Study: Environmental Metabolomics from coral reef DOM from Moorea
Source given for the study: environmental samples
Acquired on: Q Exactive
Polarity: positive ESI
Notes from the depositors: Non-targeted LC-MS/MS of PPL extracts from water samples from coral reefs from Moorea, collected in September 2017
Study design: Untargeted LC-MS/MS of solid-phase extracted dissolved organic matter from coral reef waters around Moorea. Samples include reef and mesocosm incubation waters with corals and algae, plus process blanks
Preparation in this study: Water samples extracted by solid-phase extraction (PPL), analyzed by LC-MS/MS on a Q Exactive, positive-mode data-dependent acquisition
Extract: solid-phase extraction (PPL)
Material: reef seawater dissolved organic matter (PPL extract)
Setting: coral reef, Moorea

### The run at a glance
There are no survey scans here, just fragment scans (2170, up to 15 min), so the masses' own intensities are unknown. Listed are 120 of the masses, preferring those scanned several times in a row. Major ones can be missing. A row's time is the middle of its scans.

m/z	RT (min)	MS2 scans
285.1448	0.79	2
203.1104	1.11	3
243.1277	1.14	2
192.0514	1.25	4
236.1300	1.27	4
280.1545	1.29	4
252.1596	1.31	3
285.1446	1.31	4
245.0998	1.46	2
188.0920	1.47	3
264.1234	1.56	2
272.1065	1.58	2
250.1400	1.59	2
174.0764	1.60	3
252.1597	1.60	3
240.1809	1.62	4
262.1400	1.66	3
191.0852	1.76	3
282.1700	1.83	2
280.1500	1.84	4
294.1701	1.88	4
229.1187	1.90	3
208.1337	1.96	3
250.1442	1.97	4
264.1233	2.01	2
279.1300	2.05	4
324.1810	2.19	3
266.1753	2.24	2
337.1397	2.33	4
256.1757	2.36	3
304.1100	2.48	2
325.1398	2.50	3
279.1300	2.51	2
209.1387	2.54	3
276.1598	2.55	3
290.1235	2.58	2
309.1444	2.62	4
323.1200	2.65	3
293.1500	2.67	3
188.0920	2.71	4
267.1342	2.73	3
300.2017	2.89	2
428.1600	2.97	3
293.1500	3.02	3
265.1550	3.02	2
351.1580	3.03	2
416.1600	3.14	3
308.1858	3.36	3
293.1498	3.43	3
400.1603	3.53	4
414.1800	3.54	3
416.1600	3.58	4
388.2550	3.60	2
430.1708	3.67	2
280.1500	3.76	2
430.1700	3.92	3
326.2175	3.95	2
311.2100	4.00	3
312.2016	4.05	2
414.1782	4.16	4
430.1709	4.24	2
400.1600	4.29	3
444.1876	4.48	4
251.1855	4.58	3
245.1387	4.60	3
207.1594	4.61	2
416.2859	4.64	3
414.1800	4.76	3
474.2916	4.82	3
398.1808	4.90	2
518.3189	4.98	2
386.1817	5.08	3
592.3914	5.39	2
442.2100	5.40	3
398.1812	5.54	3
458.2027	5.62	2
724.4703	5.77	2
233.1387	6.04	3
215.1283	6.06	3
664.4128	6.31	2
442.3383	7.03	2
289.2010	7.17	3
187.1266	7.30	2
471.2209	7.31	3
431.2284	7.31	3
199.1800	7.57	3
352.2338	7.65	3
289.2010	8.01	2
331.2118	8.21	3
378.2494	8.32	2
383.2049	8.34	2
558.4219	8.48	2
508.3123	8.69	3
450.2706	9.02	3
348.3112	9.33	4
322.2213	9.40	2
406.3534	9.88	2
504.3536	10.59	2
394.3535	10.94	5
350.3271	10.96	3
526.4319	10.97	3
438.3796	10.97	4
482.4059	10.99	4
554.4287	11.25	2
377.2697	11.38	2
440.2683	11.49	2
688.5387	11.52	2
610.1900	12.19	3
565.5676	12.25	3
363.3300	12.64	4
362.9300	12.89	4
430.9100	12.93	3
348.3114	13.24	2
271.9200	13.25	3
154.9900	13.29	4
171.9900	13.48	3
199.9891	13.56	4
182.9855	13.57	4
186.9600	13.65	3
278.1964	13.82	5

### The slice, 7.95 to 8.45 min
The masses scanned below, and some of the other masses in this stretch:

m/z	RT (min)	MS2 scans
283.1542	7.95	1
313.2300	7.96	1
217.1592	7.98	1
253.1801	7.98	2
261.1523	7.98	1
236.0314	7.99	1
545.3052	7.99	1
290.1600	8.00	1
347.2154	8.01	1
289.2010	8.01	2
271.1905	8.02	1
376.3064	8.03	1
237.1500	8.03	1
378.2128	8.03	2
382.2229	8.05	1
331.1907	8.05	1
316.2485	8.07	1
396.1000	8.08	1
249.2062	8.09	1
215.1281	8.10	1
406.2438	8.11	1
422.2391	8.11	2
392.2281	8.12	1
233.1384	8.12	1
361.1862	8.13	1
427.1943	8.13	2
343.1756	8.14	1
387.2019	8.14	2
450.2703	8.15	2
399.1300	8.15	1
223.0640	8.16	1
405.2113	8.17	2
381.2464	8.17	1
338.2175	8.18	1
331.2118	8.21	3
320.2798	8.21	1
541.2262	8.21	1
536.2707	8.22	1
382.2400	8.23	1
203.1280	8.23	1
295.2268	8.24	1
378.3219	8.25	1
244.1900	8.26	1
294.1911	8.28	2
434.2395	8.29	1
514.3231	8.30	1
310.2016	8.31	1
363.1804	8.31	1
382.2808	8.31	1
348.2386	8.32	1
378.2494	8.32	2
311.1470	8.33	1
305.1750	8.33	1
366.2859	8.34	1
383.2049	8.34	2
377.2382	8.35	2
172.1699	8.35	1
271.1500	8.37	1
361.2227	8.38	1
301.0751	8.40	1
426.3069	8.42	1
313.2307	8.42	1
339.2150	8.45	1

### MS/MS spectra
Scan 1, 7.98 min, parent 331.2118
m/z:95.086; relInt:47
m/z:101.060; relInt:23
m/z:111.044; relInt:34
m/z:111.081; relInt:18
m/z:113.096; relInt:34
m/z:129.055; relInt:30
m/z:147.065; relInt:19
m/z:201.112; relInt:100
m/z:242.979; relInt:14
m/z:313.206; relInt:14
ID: C17H31O6+; most likely C17H30O6 as [M+H]+. No structure assigned. (p = 0.83).
Peak formulas, by exact mass:
- m/z 95.086 C7H11+
- m/z 101.060 C5H9O2+
- m/z 111.044 C6H7O2+
- m/z 111.081 C7H11O+
- m/z 113.096 C7H13O+
- m/z 129.055 C6H9O3+
- m/z 147.065 C6H11O4+
- m/z 201.112 C10H17O4+

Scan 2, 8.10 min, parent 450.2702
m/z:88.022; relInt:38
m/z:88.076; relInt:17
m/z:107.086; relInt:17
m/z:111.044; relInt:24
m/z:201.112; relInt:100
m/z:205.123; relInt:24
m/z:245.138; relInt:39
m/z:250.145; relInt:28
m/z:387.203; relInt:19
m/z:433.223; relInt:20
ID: Best ion formula, uncertain: C21H40NO9+. (p = 0.68).
Peak formulas, by exact mass:
- m/z 107.086 C8H11+
- m/z 111.044 C6H7O2+
- m/z 201.112 C10H17O4+
- m/z 205.123 C13H17O2+
- m/z 245.138 C12H21O5+
- m/z 387.203 C19H31O8+

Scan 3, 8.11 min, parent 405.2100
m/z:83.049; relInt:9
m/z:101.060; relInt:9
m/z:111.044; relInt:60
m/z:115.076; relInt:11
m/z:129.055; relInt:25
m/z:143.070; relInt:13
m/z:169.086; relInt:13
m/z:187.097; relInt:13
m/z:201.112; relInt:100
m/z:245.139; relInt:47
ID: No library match. No confident formula. Low-mass fragments fit 169.086 C9H13O3+, 143.070 C7H11O3+, 129.055 C6H9O3+, 115.076 C6H11O2+, 111.044 C6H7O2+, 101.060 C5H9O2+, 83.049 C5H7O+.

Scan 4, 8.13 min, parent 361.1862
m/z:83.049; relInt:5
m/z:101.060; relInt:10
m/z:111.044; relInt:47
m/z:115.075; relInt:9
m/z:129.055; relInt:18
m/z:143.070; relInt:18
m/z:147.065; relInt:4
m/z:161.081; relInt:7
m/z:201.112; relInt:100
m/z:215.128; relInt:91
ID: Ion formula C17H29O8+; adduct and structure open. (p = 1.00).
Peak formulas, by exact mass:
- m/z 83.049 C5H7O+
- m/z 101.060 C5H9O2+
- m/z 111.044 C6H7O2+
- m/z 115.075 C6H11O2+
- m/z 129.055 C6H9O3+
- m/z 143.070 C7H11O3+
- m/z 161.081 C7H13O4+
- m/z 201.112 C10H17O4+
- m/z 215.128 C11H19O4+

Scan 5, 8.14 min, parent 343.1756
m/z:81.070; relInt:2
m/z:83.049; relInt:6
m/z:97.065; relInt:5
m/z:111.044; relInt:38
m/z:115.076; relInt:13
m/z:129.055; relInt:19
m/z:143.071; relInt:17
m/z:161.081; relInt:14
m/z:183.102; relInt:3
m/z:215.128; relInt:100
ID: Ion formula C17H27O7+; adduct and structure open. (p = 0.98).
Peak formulas, by exact mass:
- m/z 83.049 C5H7O+
- m/z 97.065 C6H9O+
- m/z 111.044 C6H7O2+
- m/z 115.076 C6H11O2+
- m/z 129.055 C6H9O3+
- m/z 143.071 C7H11O3+
- m/z 161.081 C7H13O4+
- m/z 215.128 C11H19O4+

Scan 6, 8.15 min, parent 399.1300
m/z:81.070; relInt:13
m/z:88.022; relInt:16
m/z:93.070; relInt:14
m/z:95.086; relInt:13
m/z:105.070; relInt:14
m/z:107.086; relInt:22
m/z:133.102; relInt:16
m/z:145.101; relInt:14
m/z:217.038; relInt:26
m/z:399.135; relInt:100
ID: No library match. No confident formula. Low-mass fragments fit 145.101 C11H13+, 133.102 C10H13+, 107.086 C8H11+, 105.070 C8H9+, 95.086 C7H11+, 93.070 C7H9+, 81.070 C6H9+.

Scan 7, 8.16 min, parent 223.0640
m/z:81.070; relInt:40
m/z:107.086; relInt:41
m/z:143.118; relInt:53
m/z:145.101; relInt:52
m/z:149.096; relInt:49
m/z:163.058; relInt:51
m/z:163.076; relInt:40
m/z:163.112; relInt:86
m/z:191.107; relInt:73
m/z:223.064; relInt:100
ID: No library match. No confident formula. Low-mass fragments fit 107.086 C8H11+, 81.070 C6H9+.

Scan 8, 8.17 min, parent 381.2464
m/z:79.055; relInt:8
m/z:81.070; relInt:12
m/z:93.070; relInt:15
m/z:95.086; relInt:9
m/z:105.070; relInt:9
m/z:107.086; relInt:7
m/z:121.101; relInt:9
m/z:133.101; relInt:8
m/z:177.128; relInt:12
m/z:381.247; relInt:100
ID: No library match. Candidate ion formulas, none certain: C22H37O3S+ 0.54. If C22H37O3S+: fragments: 177.128 C12H17O+, 133.101 C10H13+, 121.101 C9H13+, 107.086 C8H11+, 105.070 C8H9+, 95.086 C7H11+, 93.070 C7H9+, 81.070 C6H9+, 79.055 C6H7+.

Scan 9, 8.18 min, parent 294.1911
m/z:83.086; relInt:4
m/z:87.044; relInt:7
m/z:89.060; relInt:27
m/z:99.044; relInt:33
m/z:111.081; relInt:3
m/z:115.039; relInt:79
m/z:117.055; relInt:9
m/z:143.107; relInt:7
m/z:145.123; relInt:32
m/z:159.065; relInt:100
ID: C13H28NO6+; most likely C13H24O6 as [M+NH4]+. No structure assigned. (p = 0.99).
Ranked candidates for C13H24O6 [M+NH4]+:
- 2-(2-butoxyethoxy)ethyl 2-acetyloxypropanoate, CCCCOCCOCCOC(=O)C(C)OC(C)=O 0.13
- something else 0.87
Peak formulas, by exact mass:
- m/z 87.044 C4H7O2+
- m/z 89.060 C4H9O2+
- m/z 99.044 C5H7O2+
- m/z 115.039 C5H7O3+
- m/z 117.055 C5H9O3+
- m/z 143.107 C8H15O2+
- m/z 145.123 C8H17O2+
- m/z 159.065 C7H11O4+

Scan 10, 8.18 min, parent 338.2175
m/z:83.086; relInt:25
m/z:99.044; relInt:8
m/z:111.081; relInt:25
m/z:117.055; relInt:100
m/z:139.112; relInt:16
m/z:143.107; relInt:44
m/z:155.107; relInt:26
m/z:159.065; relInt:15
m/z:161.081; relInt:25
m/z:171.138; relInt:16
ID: C15H32NO7+; most likely C15H28O7 as [M+NH4]+. No structure assigned. (p = 0.90).
Peak formulas, by exact mass:
- m/z 83.086 C6H11+
- m/z 99.044 C5H7O2+
- m/z 111.081 C7H11O+
- m/z 117.055 C5H9O3+
- m/z 139.112 C9H15O+
- m/z 143.107 C8H15O2+
- m/z 155.107 C9H15O2+
- m/z 159.065 C7H11O4+
- m/z 161.081 C7H13O4+
- m/z 171.138 C10H19O2+

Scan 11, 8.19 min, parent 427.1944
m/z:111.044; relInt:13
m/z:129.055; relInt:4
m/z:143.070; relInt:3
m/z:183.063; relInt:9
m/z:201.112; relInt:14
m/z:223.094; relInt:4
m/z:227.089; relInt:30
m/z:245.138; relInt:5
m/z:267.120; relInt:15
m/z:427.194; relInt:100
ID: C19H32NaO9+; most likely C19H32O9 as [M+Na]+. No structure assigned. (p = 0.97).
Peak formulas, by exact mass:
- m/z 111.044 C6H7O2+
- m/z 129.055 C6H9O3+
- m/z 143.070 C7H11O3+
- m/z 183.063 C7H12NaO4+
- m/z 201.112 C10H17O4+
- m/z 223.094 C10H16NaO4+
- m/z 227.089 C9H16NaO5+
- m/z 245.138 C12H21O5+
- m/z 267.120 C12H20NaO5+
- m/z 427.194 precursor

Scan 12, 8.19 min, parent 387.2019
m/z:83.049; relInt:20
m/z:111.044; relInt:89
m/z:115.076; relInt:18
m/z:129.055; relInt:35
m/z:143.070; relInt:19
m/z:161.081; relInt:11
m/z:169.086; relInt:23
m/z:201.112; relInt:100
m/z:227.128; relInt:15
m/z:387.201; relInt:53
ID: Elutes with scan 11, and together they fit one molecule, C19H32O9, as [M+Na]+ there and [M+H-H2O]+ here. The ion is then C19H31O8+.
Peak formulas, by exact mass:
- m/z 83.049 C5H7O+
- m/z 111.044 C6H7O2+
- m/z 115.076 C6H11O2+
- m/z 129.055 C6H9O3+
- m/z 143.070 C7H11O3+
- m/z 161.081 C7H13O4+
- m/z 169.086 C9H13O3+
- m/z 201.112 C10H17O4+
- m/z 227.128 C12H19O4+
- m/z 387.201 precursor

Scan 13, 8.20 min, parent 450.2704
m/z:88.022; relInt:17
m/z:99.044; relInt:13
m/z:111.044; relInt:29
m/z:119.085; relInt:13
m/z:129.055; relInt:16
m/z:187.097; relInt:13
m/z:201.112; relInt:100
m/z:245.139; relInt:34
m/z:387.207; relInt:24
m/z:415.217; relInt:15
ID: Best ion formula, uncertain: C21H40NO9+. (p = 0.68).
Peak formulas, by exact mass:
- m/z 99.044 C5H7O2+
- m/z 111.044 C6H7O2+
- m/z 119.085 C9H11+
- m/z 129.055 C6H9O3+
- m/z 187.097 C9H15O4+
- m/z 201.112 C10H17O4+
- m/z 245.139 C12H21O5+

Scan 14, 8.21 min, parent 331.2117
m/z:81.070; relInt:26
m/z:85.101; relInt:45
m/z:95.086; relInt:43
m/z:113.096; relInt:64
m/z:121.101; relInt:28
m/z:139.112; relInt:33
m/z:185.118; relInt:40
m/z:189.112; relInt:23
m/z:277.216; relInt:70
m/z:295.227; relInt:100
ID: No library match. No confident formula. Low-mass fragments fit 139.112 C9H15O+, 121.101 C9H13+, 113.096 C7H13O+, 95.086 C7H11+, 85.101 C6H13+, 81.070 C6H9+.

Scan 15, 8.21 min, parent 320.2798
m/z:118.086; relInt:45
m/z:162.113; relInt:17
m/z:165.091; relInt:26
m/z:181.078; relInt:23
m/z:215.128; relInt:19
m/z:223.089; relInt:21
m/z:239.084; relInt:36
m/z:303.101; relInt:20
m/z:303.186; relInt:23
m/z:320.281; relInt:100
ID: Ion formula C17H38NO4+; adduct and structure open. A better scan would help confirm this.

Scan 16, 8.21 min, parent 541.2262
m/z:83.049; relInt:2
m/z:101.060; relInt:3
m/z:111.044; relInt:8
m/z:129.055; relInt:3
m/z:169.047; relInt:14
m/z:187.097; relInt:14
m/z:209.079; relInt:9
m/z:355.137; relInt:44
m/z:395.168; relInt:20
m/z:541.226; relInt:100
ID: C24H38NaO12+; most likely C24H38O12 as [M+Na]+. No structure assigned. (p = 0.98).
Peak formulas, by exact mass:
- m/z 83.049 C5H7O+
- m/z 101.060 C5H9O2+
- m/z 111.044 C6H7O2+
- m/z 129.055 C6H9O3+
- m/z 169.047 C6H10NaO4+
- m/z 187.097 C9H15O4+
- m/z 209.079 C9H14NaO4+
- m/z 355.137 C15H24NaO8+
- m/z 395.168 C18H28NaO8+
- m/z 541.226 precursor

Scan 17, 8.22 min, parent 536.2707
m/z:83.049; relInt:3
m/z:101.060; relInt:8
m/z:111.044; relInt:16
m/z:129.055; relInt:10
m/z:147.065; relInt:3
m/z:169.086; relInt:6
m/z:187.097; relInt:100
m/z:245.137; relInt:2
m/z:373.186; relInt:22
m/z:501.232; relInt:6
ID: Appears at about the same time as scan 16, and together they fit one molecule, C24H38O12, as [M+Na]+ there and [M+NH4]+ here. The ion is then C24H42NO12+.
Peak formulas, by exact mass:
- m/z 101.060 C5H9O2+
- m/z 111.044 C6H7O2+
- m/z 129.055 C6H9O3+
- m/z 169.086 C9H13O3+
- m/z 187.097 C9H15O4+
- m/z 373.186 C18H29O8+
- m/z 501.232 C24H37O11+ (H2O + NH3 lost)

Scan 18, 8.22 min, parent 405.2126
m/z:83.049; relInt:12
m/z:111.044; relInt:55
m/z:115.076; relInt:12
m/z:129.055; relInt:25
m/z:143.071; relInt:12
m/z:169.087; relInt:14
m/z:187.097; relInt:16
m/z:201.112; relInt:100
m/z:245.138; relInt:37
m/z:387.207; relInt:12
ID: Comes out with scan 11, and together they fit one molecule, C19H32O9, as [M+Na]+ there and [M+H]+ here. That would make the ion C19H33O9+.
Peak formulas, by exact mass:
- m/z 83.049 C5H7O+
- m/z 111.044 C6H7O2+
- m/z 115.076 C6H11O2+
- m/z 129.055 C6H9O3+
- m/z 143.071 C7H11O3+
- m/z 169.087 C9H13O3+
- m/z 187.097 C9H15O4+
- m/z 201.112 C10H17O4+
- m/z 245.138 C12H21O5+

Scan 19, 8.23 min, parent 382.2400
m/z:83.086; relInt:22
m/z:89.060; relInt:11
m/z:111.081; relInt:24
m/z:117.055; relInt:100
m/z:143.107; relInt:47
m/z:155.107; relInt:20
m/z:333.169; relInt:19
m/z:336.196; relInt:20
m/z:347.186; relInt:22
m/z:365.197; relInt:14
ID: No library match. No confident formula. Low-mass fragments fit 155.107 C9H15O2+, 143.107 C8H15O2+, 117.055 C5H9O3+, 111.081 C7H11O+, 89.060 C4H9O2+, 83.086 C6H11+.

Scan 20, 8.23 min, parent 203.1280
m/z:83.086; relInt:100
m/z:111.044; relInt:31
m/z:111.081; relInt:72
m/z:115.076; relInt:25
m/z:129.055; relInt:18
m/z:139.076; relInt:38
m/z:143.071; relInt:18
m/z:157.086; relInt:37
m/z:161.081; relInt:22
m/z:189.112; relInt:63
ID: C10H19O4+; most likely C10H18O4 as [M+H]+. No structure assigned. (p = 0.94).
Ranked candidates for C10H18O4 [M+H]+:
- 8-ethoxy-8-oxooctanoic acid, CCOC(=O)CCCCCCC(=O)O 0.18
- Dimethyl suberate, COC(=O)CCCCCCC(=O)OC 0.13
- Sebacic acid, O=C(O)CCCCCCCCC(=O)O 0.09
- COC(=O)CCCCCCCC(=O)O 0.08
- something else 0.52
Peak formulas, by exact mass:
- m/z 83.086 C6H11+
- m/z 111.044 C6H7O2+
- m/z 111.081 C7H11O+ (C3H8O3 lost)
- m/z 115.076 C6H11O2+ (C4H8O2 lost)
- m/z 129.055 C6H9O3+ (C4H10O lost)
- m/z 139.076 C8H11O2+
- m/z 143.071 C7H11O3+ (C3H8O lost)
- m/z 157.086 C8H13O3+ (C2H6O lost)
- m/z 161.081 C7H13O4+ (C3H6 lost)
- m/z 189.112 C9H17O4+ (CH2 lost)

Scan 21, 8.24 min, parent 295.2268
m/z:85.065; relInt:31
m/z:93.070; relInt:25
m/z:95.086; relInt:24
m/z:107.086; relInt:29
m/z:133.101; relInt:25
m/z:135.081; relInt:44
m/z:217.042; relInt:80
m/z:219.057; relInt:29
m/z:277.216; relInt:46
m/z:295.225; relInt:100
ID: Ion formula C18H31O3+; adduct and structure open. (p = 0.97).
Peak formulas, by exact mass:
- m/z 85.065 C5H9O+
- m/z 93.070 C7H9+
- m/z 95.086 C7H11+
- m/z 107.086 C8H11+
- m/z 133.101 C10H13+
- m/z 135.081 C9H11O+
- m/z 277.216 C18H29O2+ (H2O lost)
- m/z 295.225 precursor

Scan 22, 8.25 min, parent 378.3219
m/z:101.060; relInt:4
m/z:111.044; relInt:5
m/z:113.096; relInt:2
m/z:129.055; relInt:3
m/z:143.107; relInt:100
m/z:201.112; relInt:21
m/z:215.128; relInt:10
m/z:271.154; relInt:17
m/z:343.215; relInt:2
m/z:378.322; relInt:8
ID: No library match. Candidate ion formulas, none certain: C20H44NO5+ 0.76. If C20H44NO5+: assigned product ions: 201.112 C10H17O4+, 143.107 C8H15O2+, 111.044 C6H7O2+.

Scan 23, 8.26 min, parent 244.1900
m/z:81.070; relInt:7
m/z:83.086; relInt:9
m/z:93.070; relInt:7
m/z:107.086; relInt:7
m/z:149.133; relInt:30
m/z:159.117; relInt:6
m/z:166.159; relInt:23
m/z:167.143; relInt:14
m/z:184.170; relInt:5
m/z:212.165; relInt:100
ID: C13H26NO3+; most likely C13H25NO3 as [M+H]+. No structure assigned. (p = 1.00).
Peak formulas, by exact mass:
- m/z 81.070 C6H9+
- m/z 83.086 C6H11+
- m/z 93.070 C7H9+
- m/z 107.086 C8H11+
- m/z 149.133 C11H17+
- m/z 159.117 C12H15+
- m/z 166.159 C11H20N+ (C2H6O3 lost)
- m/z 167.143 C11H19O+ (C2H7NO2 lost)
- m/z 184.170 C11H22NO+ (C2H4O2 lost)
- m/z 212.165 C12H22NO2+ (CH4O lost)

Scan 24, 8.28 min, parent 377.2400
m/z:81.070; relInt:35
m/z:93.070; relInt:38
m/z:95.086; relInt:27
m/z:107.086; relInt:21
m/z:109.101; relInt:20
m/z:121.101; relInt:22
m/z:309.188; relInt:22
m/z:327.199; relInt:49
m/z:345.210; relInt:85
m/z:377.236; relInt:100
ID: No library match. No confident formula. Low-mass fragments fit 121.101 C9H13+, 109.101 C8H13+, 107.086 C8H11+, 95.086 C7H11+, 93.070 C7H9+, 81.070 C6H9+.

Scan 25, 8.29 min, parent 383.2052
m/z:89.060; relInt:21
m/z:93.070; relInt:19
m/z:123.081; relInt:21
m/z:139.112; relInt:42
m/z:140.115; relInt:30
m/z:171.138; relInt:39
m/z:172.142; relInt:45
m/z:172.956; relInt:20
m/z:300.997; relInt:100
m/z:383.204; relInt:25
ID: C18H32NaO7+; most likely C18H32O7 as [M+Na]+. No structure assigned. This ion alone may not settle the call. (p = 0.86).
Peak formulas, by exact mass:
- m/z 89.060 C4H9O2+
- m/z 93.070 C7H9+
- m/z 123.081 C8H11O+
- m/z 139.112 C9H15O+
- m/z 171.138 C10H19O2+
- m/z 383.204 precursor

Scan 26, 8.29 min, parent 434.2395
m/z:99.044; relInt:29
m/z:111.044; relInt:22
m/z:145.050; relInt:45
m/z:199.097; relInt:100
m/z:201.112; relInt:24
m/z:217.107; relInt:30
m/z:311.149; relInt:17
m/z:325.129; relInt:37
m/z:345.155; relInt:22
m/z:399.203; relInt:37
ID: Best ion formula, uncertain: C20H36NO9+. This ion alone may not settle the call. (p = 0.66).
Peak formulas, by exact mass:
- m/z 99.044 C5H7O2+
- m/z 111.044 C6H7O2+
- m/z 145.050 C6H9O4+
- m/z 199.097 C10H15O4+
- m/z 201.112 C10H17O4+
- m/z 217.107 C10H17O5+
- m/z 345.155 C16H25O8+ (C4H11NO lost)
- m/z 399.203 C20H31O8+ (H2O + NH3 lost)

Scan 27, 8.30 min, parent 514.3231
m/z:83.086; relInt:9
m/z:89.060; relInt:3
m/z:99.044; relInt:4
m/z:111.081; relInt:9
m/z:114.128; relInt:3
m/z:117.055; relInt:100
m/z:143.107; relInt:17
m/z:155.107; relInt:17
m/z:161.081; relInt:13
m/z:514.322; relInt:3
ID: C23H48NO11+; most likely C23H44O11 as [M+NH4]+. No structure assigned. (p = 0.97).
Peak formulas, by exact mass:
- m/z 83.086 C6H11+
- m/z 111.081 C7H11O+
- m/z 117.055 C5H9O3+
- m/z 143.107 C8H15O2+
- m/z 155.107 C9H15O2+
- m/z 161.081 C7H13O4+
- m/z 514.322 precursor

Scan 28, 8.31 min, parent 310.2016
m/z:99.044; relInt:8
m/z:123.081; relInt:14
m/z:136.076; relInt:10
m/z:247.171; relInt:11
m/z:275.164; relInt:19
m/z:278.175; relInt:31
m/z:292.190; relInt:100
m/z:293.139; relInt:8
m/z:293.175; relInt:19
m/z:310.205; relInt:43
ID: Ion formula C17H28NO4+; adduct and structure open. (p = 1.00).
Peak formulas, by exact mass:
- m/z 99.044 C5H7O2+
- m/z 123.081 C8H11O+
- m/z 136.076 C8H10NO+
- m/z 247.171 C16H23O2+ (CH5NO2 lost)
- m/z 275.164 C17H23O3+ (H2O + NH3 lost)
- m/z 278.175 C16H24NO3+ (CH4O lost)
- m/z 292.190 C17H26NO3+ (H2O lost)
- m/z 293.175 C17H25O4+ (NH3 lost)
- m/z 310.205 precursor

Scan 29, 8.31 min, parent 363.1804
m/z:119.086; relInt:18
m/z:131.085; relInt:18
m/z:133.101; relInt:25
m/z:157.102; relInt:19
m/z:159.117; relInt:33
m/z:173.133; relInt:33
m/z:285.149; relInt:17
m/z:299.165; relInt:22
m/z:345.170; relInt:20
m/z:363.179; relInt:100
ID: C20H27O6+; most likely C20H26O6 as [M+H]+. No structure assigned. (p = 0.91).
Peak formulas, by exact mass:
- m/z 119.086 C9H11+
- m/z 131.085 C10H11+
- m/z 133.101 C10H13+
- m/z 157.102 C12H13+
- m/z 159.117 C12H15+
- m/z 173.133 C13H17+
- m/z 285.149 C18H21O3+ (C2H6O3 lost)
- m/z 299.165 C19H23O3+ (CH2O2 + H2O lost)
- m/z 345.170 C20H25O5+ (H2O lost)
- m/z 363.179 precursor

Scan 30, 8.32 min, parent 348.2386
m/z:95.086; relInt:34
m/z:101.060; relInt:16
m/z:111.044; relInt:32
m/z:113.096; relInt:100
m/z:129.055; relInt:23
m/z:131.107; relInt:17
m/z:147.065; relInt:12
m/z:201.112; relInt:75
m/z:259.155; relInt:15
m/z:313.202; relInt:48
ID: C17H34NO6+; most likely C17H30O6 as [M+NH4]+. No structure assigned. (p = 0.99).
Peak formulas, by exact mass:
- m/z 95.086 C7H11+
- m/z 101.060 C5H9O2+
- m/z 111.044 C6H7O2+
- m/z 113.096 C7H13O+
- m/z 129.055 C6H9O3+
- m/z 131.107 C7H15O2+
- m/z 147.065 C6H11O4+
- m/z 201.112 C10H17O4+
- m/z 259.155 C13H23O5+ (C4H11NO lost)
- m/z 313.202 C17H29O5+ (H2O + NH3 lost)

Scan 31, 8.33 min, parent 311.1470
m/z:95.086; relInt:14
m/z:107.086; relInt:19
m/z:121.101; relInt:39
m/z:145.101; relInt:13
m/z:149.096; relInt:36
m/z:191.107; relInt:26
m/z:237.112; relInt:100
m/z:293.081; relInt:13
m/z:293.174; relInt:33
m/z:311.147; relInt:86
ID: Best ion formula, uncertain: C14H24NaO6+. This spectrum alone may not be enough to confirm it. (p = 0.61).
Peak formulas, by exact mass:
- m/z 95.086 C7H11+
- m/z 107.086 C8H11+
- m/z 121.101 C9H13+
- m/z 145.101 C11H13+
- m/z 149.096 C10H13O+
- m/z 191.107 C12H15O2+
- m/z 237.112 C13H17O4+
- m/z 311.147 precursor

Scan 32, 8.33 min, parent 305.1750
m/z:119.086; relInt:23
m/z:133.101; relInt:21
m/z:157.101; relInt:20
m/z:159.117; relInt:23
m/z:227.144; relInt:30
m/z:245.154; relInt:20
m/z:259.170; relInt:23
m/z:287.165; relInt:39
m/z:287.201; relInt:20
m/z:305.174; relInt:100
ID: Ion formula C18H25O4+; adduct and structure open. (p = 1.00).
Peak formulas, by exact mass:
- m/z 119.086 C9H11+
- m/z 133.101 C10H13+
- m/z 157.101 C12H13+
- m/z 159.117 C12H15+
- m/z 227.144 C16H19O+ (C2H6O3 lost)
- m/z 245.154 C16H21O2+ (C2H4O2 lost)
- m/z 259.170 C17H23O2+ (CH2O2 lost)
- m/z 287.165 C18H23O3+ (H2O lost)
- m/z 305.174 precursor

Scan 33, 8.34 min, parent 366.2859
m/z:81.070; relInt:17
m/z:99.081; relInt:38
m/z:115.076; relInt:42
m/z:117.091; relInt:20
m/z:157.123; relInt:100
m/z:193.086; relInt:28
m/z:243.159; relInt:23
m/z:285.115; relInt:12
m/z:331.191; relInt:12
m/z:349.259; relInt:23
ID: C18H40NO6+; most likely C18H36O6 as [M+NH4]+. No structure assigned. (p = 0.94).
Peak formulas, by exact mass:
- m/z 81.070 C6H9+
- m/z 99.081 C6H11O+
- m/z 115.076 C6H11O2+
- m/z 117.091 C6H13O2+
- m/z 157.123 C9H17O2+
- m/z 349.259 C18H37O6+ (NH3 lost)

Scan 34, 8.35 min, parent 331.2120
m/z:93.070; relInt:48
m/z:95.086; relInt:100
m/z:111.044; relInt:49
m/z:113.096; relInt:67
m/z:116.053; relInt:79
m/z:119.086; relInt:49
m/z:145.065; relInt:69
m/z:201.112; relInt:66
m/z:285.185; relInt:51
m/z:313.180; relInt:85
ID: Best ion formula, uncertain: C17H31O6+. (p = 0.57).
Peak formulas, by exact mass:
- m/z 93.070 C7H9+
- m/z 95.086 C7H11+
- m/z 111.044 C6H7O2+
- m/z 113.096 C7H13O+
- m/z 119.086 C9H11+
- m/z 145.065 C10H9O+
- m/z 201.112 C10H17O4+

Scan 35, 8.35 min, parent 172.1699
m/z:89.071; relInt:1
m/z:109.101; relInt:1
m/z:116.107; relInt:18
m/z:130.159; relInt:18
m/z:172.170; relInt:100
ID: C10H22NO+; most likely C10H21NO as [M+H]+. No structure assigned. (p = 0.98). Likely class: Carboxylic acids and derivatives.
Ranked candidates for C10H21NO [M+H]+:
- N,N-Dibutylacetamide, CCCCN(CCCC)C(C)=O 0.17
- something else 0.83
Peak formulas, by exact mass:
- m/z 116.107 C6H14NO+ (C4H8 lost)
- m/z 130.159 C8H20N+ (C2H2O lost)
- m/z 172.170 precursor

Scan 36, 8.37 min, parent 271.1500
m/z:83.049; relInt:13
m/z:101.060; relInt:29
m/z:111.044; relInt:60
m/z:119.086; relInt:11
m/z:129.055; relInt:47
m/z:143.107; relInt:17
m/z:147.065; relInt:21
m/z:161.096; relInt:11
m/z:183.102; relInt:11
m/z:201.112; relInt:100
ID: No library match. No confident formula. Low-mass fragments fit 147.065 C6H11O4+, 143.107 C8H15O2+, 119.086 C9H11+, 101.060 C5H9O2+.

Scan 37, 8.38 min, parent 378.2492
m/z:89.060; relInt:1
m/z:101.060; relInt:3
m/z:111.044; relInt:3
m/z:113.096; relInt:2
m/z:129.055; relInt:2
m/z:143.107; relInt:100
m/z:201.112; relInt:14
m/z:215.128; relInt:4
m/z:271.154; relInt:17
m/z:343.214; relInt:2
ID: Elutes with scan 25, and the two masses fit one molecule, C18H32O7, as [M+Na]+ there and [M+NH4]+ here. The ion is then C18H36NO7+.
Peak formulas, by exact mass:
- m/z 143.107 C8H15O2+
- m/z 201.112 C10H17O4+

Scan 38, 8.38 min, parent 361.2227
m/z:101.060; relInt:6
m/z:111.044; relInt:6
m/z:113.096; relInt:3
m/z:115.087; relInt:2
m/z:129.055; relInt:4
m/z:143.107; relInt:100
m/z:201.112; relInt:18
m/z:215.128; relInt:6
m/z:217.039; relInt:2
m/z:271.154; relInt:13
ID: Elutes with scan 25, and together they fit one molecule, C18H32O7, as [M+Na]+ there and [M+H]+ here. That would make the ion C18H33O7+.
Peak formulas, by exact mass:
- m/z 101.060 C5H9O2+
- m/z 111.044 C6H7O2+
- m/z 143.107 C8H15O2+
- m/z 201.112 C10H17O4+
- m/z 215.128 C11H19O4+
- m/z 271.154 C14H23O5+ (C4H10O2 lost)

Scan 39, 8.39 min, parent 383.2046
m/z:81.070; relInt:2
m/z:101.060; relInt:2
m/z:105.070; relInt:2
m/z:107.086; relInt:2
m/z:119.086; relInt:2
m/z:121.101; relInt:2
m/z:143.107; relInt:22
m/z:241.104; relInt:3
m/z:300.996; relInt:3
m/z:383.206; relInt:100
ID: C18H32NaO7+; most likely C18H32O7 as [M+Na]+. No structure assigned. This ion alone may not settle the call. (p = 0.70).
Peak formulas, by exact mass:
- m/z 81.070 C6H9+
- m/z 101.060 C5H9O2+
- m/z 105.070 C8H9+
- m/z 107.086 C8H11+
- m/z 119.086 C9H11+
- m/z 121.101 C9H13+
- m/z 143.107 C8H15O2+
- m/z 241.104 C10H18NaO5+
- m/z 383.206 precursor

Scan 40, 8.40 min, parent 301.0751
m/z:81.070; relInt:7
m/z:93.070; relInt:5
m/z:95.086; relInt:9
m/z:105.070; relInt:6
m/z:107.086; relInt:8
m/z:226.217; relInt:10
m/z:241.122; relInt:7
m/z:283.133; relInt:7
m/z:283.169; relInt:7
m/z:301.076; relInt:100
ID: Best ion formula, uncertain: C18H15NaOP+. This ion alone may not settle the call.

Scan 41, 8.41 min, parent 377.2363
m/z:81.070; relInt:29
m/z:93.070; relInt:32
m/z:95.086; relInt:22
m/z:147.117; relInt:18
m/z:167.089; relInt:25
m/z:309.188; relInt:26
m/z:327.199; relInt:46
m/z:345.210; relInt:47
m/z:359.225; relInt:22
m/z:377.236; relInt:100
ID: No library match. Candidate ion formulas, none certain: C19H37O5S+ 0.68. Top candidate: [M+H]+ of C19H36O5S. If C19H37O5S+: fragments: 359.225 C19H35O4S+, 345.210 C18H33O4S+, 327.199 C18H31O3S+, 309.188 C18H29O2S+, 167.089 C10H15S+, 147.117 C11H15+, 95.086 C7H11+, 93.070 C7H9+, 81.070 C6H9+. Precursor loses H2O to 359.225, CH4O to 345.210.

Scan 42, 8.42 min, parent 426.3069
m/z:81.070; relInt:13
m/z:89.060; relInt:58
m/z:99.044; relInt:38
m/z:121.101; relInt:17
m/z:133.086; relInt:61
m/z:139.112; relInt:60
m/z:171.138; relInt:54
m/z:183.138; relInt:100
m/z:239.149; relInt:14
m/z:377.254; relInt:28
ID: C20H44NO8+; most likely C20H40O8 as [M+NH4]+. No structure assigned. (p = 0.99).
Ranked candidates for C20H40O8 [M+NH4]+:
- COC(=O)CCCCCCCCOCCOCCOCCOCCOCCO (in silico) 0.13
- something else 0.87
Peak formulas, by exact mass:
- m/z 81.070 C6H9+
- m/z 89.060 C4H9O2+
- m/z 99.044 C5H7O2+
- m/z 121.101 C9H13+
- m/z 133.086 C6H13O3+
- m/z 139.112 C9H15O+
- m/z 171.138 C10H19O2+
- m/z 183.138 C11H19O2+
- m/z 239.149 C10H23O6+
- m/z 377.254 C19H37O7+

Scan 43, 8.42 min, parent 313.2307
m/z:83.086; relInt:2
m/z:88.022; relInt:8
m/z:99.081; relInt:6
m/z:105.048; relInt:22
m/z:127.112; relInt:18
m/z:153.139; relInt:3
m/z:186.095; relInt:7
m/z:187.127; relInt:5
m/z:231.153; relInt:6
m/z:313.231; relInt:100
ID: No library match. Candidate ion formulas, none certain: C17H33N2OS+ 0.59. Top candidate: [M+H]+ of C17H32N2OS. If C17H33N2OS+: fragment formulas: 231.153 C11H23N2OS+, 187.127 C9H19N2S+, 186.095 C9H16NOS+, 153.139 C9H17N2+, 127.112 C8H15O+, 105.048 C3H9N2S+, 99.081 C6H11O+, 88.022 C3H6NS+, 83.086 C6H11+.

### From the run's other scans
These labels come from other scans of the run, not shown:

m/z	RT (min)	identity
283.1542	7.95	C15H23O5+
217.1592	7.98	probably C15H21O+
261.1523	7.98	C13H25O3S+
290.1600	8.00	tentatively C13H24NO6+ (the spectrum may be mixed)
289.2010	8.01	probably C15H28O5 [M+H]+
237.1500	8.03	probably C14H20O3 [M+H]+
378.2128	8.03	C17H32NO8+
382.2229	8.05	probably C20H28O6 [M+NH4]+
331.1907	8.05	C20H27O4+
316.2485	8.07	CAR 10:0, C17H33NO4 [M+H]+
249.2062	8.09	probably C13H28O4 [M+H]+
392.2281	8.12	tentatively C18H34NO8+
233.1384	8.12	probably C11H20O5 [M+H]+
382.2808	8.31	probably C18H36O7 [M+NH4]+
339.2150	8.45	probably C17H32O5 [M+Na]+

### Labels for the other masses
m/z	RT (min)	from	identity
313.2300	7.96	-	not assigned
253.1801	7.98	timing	probably [M+H-2H2O]+ of the molecule that gives 289.2010 (C15H28O5)
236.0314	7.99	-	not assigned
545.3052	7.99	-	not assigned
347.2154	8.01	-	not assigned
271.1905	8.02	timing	probably [M+H-H2O]+ of the molecule that gives 289.2010 (C15H28O5)
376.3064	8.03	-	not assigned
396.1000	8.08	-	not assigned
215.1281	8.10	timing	probably [M+H-H2O]+ of the molecule that gives 233.1384 (C11H20O5)
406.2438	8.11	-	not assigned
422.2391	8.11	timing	probably [M+NH4]+ of the molecule that gives 405.2113 (C19H32O9)
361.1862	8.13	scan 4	C17H29O8+
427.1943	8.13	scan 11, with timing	probably [M+Na]+ of the molecule that gives 405.2113 (C19H32O9)
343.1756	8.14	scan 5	C17H27O7+
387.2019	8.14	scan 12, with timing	probably [M+H-H2O]+ of the molecule that gives 405.2113 (C19H32O9)
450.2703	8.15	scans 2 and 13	tentatively C21H40NO9+
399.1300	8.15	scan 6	not assigned
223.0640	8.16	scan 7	not assigned
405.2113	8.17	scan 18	probably C19H32O9 [M+H]+
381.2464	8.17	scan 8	not assigned
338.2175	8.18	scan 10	probably C15H28O7 [M+NH4]+
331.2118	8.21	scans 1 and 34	probably C17H30O6 [M+H]+
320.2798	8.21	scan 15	probably C17H38NO4+
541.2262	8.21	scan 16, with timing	probably [M+Na]+ of the molecule that gives 536.2707 (C24H38O12)
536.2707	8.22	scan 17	probably C24H38O12 [M+NH4]+
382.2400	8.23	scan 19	not assigned
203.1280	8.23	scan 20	probably C10H18O4 [M+H]+
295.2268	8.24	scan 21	C18H31O3+
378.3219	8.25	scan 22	not assigned
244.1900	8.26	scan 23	probably C13H25NO3 [M+H]+
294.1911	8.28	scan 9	probably C13H24O6 [M+NH4]+
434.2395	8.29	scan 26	tentatively C20H36NO9+
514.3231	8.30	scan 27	probably C23H44O11 [M+NH4]+
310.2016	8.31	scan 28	C17H28NO4+
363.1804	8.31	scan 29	probably C20H26O6 [M+H]+
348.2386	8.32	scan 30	probably C17H30O6 [M+NH4]+
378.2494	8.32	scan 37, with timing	probably [M+NH4]+ of the molecule that gives 361.2227 (C18H32O7)
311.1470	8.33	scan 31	tentatively C14H24NaO6+
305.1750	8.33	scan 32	C18H25O4+
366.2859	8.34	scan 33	probably C18H36O6 [M+NH4]+
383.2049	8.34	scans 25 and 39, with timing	probably [M+Na]+ of the molecule that gives 361.2227 (C18H32O7)
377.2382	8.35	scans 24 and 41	not assigned
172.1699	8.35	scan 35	probably C10H21NO [M+H]+
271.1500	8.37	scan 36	not assigned
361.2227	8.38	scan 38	probably C18H32O7 [M+H]+
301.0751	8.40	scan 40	tentatively C18H15NaOP+
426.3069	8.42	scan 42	probably C20H40O8 [M+NH4]+
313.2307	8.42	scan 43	not assigned

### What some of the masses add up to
- At 8.01 min, 3 masses probably come from one molecule, C15H28O5: 289.2010 [M+H]+, 271.1905 [M+H-H2O]+ and 253.1801 [M+H-2H2O]+.
- At 8.12 min, 2 masses probably come from one molecule, C11H20O5: 233.1384 [M+H]+ and 215.1281 [M+H-H2O]+.
- At 8.17 min, 4 masses probably come from one molecule, C19H32O9: 405.2113 [M+H]+, 427.1943 [M+Na]+, 422.2391 [M+NH4]+ and 387.2019 [M+H-H2O]+.
- At 8.22 min, 2 masses probably come from one molecule, C24H38O12: 536.2707 [M+NH4]+ and 541.2262 [M+Na]+.
- At 8.38 min, 3 masses probably come from one molecule, C18H32O7: 361.2227 [M+H]+, 383.2049 [M+Na]+ and 378.2494 [M+NH4]+.